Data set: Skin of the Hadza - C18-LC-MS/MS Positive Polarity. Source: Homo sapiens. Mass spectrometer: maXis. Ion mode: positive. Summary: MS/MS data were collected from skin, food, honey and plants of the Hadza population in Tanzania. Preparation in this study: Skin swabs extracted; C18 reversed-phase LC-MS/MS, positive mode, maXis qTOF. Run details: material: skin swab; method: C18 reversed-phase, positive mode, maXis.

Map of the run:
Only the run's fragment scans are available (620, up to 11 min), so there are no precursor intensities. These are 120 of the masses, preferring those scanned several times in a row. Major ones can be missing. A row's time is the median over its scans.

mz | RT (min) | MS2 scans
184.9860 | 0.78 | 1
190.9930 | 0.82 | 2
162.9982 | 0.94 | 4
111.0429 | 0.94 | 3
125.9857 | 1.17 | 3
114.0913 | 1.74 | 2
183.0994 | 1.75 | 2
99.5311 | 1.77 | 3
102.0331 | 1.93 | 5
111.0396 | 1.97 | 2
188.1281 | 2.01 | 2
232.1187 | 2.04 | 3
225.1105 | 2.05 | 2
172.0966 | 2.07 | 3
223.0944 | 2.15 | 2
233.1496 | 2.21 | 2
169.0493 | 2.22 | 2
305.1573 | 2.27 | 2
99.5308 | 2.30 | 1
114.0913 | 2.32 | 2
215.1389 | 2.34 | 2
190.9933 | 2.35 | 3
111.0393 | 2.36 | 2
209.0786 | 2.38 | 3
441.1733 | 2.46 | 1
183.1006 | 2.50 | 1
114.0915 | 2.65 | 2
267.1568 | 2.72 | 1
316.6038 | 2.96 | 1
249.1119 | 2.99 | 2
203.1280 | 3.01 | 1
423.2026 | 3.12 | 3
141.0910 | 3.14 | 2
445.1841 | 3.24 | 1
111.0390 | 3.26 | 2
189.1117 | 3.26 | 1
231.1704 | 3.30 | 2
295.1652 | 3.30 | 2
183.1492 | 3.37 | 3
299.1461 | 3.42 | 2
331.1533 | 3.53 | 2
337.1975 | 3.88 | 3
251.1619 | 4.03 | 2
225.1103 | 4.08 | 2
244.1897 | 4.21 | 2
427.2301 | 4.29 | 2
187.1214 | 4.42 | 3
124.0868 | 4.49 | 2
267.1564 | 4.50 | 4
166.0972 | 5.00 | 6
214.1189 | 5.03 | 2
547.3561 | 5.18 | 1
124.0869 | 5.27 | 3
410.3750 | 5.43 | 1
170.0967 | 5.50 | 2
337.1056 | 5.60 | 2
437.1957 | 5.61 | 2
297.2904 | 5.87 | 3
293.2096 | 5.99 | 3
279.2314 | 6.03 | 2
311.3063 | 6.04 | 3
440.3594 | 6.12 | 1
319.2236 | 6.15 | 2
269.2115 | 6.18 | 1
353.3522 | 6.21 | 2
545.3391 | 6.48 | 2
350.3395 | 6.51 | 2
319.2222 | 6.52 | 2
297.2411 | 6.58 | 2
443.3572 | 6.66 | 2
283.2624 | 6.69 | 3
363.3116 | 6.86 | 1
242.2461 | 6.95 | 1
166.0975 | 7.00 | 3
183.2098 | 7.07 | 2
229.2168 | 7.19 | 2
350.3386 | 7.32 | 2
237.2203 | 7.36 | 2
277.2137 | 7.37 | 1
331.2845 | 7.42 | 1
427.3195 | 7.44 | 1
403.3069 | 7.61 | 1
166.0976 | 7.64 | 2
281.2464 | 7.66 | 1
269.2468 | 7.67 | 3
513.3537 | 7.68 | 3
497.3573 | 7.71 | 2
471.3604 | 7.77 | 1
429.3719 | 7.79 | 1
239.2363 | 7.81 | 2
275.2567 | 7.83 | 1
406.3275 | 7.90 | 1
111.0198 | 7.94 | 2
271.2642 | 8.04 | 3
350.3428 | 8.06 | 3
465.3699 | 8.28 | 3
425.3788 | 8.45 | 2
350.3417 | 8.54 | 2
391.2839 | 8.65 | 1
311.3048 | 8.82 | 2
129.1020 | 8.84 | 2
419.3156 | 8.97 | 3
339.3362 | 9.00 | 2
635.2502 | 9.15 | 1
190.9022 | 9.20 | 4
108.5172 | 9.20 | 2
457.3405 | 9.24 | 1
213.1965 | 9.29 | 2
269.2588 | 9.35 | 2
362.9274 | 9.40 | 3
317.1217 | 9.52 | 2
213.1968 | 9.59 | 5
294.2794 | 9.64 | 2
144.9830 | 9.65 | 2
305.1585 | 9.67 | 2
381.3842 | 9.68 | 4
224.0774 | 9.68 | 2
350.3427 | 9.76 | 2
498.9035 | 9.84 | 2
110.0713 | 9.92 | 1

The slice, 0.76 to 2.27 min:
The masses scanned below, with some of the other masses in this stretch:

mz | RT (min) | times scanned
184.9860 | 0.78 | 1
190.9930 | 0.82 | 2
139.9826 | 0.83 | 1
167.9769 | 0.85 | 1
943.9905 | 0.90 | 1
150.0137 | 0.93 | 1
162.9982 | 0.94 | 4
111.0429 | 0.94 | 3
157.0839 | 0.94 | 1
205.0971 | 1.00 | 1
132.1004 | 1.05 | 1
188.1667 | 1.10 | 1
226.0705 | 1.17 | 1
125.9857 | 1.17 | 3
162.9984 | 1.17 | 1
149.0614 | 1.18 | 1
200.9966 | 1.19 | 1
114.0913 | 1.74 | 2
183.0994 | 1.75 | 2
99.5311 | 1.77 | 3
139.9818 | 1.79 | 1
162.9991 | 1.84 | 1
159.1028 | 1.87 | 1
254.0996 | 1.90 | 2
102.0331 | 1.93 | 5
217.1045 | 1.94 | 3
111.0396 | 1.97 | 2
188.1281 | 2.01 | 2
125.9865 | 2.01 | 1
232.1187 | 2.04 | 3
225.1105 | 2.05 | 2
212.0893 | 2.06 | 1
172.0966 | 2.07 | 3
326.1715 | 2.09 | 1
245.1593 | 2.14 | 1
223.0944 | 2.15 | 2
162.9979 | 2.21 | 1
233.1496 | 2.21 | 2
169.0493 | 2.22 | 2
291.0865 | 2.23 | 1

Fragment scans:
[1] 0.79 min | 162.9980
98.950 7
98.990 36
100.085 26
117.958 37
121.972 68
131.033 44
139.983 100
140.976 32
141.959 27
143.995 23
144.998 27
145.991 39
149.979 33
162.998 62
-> Likely inorganic or metal-containing ion. A better scan would help confirm this. (p = 0.74)

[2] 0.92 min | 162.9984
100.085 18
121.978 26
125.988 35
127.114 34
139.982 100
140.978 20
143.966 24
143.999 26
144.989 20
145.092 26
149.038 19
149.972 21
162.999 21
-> Likely inorganic or metal-containing ion. A better scan would help confirm this. (p = 0.74)

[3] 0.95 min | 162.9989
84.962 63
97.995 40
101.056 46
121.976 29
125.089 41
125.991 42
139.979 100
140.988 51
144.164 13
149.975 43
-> Likely inorganic or metal-containing ion. A better scan would help confirm this. (p = 0.72)

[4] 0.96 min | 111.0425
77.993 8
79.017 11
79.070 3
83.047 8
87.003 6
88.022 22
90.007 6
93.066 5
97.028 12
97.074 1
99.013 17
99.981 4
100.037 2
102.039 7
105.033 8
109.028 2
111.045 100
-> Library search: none. No confident formula. Mass differences fit CO to 83.047, CH4O to 79.017.

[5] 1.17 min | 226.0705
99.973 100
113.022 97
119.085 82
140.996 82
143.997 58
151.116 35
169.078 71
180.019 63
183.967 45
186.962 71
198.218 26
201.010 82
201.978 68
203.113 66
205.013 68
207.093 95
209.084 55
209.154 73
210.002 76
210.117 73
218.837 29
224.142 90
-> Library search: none. No confident formula.

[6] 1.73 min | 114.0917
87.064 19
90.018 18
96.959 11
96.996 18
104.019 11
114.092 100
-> Ion formula C6H12NO+; adduct and structure open.

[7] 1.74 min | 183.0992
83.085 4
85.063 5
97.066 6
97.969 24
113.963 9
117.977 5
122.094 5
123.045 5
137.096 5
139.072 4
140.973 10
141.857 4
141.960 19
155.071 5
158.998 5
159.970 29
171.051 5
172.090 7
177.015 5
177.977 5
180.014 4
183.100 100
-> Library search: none. No confident formula. Low-mass fragments fit 83.085 C6H11+.

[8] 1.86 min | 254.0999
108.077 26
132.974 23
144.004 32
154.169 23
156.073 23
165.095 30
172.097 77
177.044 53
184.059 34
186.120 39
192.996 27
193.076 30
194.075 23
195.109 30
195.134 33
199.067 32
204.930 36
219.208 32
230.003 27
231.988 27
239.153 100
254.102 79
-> Best ion formula, uncertain: C10H17NNaO5+. This ion alone may not settle the call. Some main peaks are unassigned, so the spectrum may be mixed.

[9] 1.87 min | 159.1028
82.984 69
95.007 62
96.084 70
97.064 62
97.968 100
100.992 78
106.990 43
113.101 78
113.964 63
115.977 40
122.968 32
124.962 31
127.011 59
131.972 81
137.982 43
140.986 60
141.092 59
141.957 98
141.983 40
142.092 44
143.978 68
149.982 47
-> Best ion formula, uncertain: C8H15O3+. Some main peaks are unassigned, so the spectrum may be mixed.

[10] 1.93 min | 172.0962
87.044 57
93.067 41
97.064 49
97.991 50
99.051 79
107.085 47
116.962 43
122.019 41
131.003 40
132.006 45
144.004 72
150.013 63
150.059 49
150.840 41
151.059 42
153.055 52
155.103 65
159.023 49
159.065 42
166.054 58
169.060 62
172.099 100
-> Best ion formula, uncertain: C8H14NO3+. A better scan would help confirm this. Some main peaks are unassigned, so the spectrum may be mixed.

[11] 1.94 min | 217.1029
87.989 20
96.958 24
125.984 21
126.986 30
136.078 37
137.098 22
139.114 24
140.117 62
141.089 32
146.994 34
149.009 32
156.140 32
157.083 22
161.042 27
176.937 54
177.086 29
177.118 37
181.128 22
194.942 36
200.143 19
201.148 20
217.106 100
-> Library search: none. No confident formula. Low-mass fragments fit 137.098 C9H13O+.

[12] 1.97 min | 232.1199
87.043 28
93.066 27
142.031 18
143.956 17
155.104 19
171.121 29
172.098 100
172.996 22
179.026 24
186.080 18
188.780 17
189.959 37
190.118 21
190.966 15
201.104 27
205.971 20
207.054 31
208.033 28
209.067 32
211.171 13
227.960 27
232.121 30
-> Best ion formula, uncertain: C10H18NO5+. A better scan would help confirm this. Some main peaks are unassigned, so the spectrum may be mixed.

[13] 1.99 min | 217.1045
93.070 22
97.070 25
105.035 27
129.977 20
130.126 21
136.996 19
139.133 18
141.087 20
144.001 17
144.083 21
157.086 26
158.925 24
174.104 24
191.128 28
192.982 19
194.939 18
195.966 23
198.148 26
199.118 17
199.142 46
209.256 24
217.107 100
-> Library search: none. No confident formula. Low-mass fragments fit 93.070 C7H9+.

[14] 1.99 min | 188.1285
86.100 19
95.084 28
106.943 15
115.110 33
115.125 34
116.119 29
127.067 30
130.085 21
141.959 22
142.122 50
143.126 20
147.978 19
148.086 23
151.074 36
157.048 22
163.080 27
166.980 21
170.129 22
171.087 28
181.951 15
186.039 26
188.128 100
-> Ion C9H18NO3+, likely [M+H]+ of C9H17NO3; structure open. Some main peaks are unassigned, so the spectrum may be mixed.

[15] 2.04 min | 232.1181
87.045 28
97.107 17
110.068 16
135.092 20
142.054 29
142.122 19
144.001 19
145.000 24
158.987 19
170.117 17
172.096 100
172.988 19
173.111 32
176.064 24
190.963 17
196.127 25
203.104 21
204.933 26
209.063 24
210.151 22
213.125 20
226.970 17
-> Best ion formula, uncertain: C10H18NO5+. Some main peaks are unassigned, so the spectrum may be mixed.

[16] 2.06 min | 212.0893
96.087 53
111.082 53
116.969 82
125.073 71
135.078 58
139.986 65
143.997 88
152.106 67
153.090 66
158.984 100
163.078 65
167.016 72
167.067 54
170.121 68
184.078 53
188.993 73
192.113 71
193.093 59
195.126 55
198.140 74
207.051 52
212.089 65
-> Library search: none. No confident formula. Mass differences fit CH3NO to 167.067. Low-mass fragments fit 111.082 C7H11O+.

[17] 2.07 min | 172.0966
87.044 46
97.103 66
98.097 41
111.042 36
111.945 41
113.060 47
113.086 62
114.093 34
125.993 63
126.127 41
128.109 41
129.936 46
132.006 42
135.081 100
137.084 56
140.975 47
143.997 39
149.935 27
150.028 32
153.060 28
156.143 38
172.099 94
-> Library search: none. No confident formula. Low-mass fragments fit 128.109 C7H14NO+, 98.097 C6H12N+, 87.044 C4H7O2+.

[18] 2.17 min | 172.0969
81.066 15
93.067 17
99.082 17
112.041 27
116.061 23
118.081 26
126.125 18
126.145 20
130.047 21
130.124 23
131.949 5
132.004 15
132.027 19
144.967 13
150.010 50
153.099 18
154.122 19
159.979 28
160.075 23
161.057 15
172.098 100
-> Best ion formula, uncertain: C8H14NO3+. A better scan would help confirm this. Some main peaks are unassigned, so the spectrum may be mixed.

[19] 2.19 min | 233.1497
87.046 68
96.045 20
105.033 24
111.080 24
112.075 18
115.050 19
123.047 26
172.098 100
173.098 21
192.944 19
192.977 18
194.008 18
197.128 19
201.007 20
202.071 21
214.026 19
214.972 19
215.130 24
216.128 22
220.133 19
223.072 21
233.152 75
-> Best ion formula, uncertain: C10H21N2O4+.

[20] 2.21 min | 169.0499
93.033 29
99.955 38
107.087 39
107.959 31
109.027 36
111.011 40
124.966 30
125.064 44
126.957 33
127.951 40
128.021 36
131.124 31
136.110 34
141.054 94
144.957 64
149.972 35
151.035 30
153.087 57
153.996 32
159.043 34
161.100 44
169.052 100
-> Best ion formula, uncertain: C8H9O4+. Some main peaks are unassigned, so the spectrum may be mixed.

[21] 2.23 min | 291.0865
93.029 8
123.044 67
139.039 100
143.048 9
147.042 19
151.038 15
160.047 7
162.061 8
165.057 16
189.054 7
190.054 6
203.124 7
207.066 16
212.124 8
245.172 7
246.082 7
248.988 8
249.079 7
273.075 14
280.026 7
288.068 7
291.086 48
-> Ion formula C15H15O6+; adduct and structure open. (p = 1.00). Likely class: Flavonoids.
Structure candidates for C15H14O6 [M+H]+, most likely first:
- epicatechin, Oc1cc(O)c2c(c1)OC(c1ccc(O)c(O)c1)C(O)C2, p=0.19
- 2-(2,3-dihydroxyphenyl)-3,4-dihydro-2H-chromene-3,5,7-triol, Oc1cc(O)c2c(c1)OC(c1cccc(O)c1O)C(O)C2, p=0.05
- none of these, p=0.76
Peak assignments:
- 123.044 C7H7O2+
- 139.039 C7H7O3+
- 143.048 C10H7O+
- 151.038 C8H7O3+
- 189.054 C11H9O3+
- 207.066 C11H11O4+ (loss of C4H4O2)
- 273.075 C15H13O5+ (loss of H2O)
- 291.086 C15H15O6+ (precursor)

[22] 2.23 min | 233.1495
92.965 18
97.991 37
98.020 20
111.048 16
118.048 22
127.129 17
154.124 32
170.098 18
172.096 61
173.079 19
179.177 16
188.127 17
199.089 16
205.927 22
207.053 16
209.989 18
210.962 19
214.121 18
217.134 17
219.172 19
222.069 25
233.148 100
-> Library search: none. No confident formula. Mass differences fit CH3NO to 188.127. Low-mass fragments fit 154.124 C9H16NO+.

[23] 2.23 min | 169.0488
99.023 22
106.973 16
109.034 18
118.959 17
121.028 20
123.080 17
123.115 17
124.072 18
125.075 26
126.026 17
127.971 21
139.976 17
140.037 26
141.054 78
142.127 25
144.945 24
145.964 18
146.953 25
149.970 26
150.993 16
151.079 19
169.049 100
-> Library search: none. No confident formula. Mass differences fit CO to 141.054.

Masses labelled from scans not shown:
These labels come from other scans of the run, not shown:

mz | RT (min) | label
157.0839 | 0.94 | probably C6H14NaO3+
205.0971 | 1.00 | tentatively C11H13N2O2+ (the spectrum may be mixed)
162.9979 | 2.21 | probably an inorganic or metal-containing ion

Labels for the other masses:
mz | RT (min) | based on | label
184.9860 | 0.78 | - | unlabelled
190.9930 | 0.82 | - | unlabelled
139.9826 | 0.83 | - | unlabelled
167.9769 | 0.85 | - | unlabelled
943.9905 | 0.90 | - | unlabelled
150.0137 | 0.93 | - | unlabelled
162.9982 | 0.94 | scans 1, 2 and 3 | probably an inorganic or metal-containing ion
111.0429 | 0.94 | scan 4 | unlabelled
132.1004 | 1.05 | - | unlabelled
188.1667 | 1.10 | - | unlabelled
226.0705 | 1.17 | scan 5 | unlabelled
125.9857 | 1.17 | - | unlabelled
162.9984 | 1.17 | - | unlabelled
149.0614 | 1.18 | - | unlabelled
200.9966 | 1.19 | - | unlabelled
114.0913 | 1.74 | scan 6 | probably C6H12NO+
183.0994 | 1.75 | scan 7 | unlabelled
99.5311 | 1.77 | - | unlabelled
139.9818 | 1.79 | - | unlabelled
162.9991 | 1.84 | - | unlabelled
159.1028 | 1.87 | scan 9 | tentatively C8H15O3+ (the spectrum may be mixed)
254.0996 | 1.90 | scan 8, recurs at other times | tentatively C10H17NNaO5+ (the spectrum may be mixed) (perhaps background, or a peak's tail)
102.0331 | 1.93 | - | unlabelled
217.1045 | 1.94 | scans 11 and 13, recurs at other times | unlabelled (perhaps background, or a peak's tail)
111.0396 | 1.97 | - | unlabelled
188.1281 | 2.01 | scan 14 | probably C9H17NO3 [M+H]+ (the spectrum may be mixed)
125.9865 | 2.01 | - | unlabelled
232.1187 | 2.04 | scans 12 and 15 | tentatively C10H18NO5+ (the spectrum may be mixed)
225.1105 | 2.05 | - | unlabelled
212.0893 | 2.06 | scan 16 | unlabelled
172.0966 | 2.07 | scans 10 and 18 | tentatively C8H14NO3+ (the spectrum may be mixed)
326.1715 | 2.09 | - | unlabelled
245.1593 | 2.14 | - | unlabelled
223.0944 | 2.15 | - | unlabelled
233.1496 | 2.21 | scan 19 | tentatively C10H21N2O4+
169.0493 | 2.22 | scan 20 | tentatively C8H9O4+ (the spectrum may be mixed)
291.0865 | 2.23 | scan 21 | C15H15O6+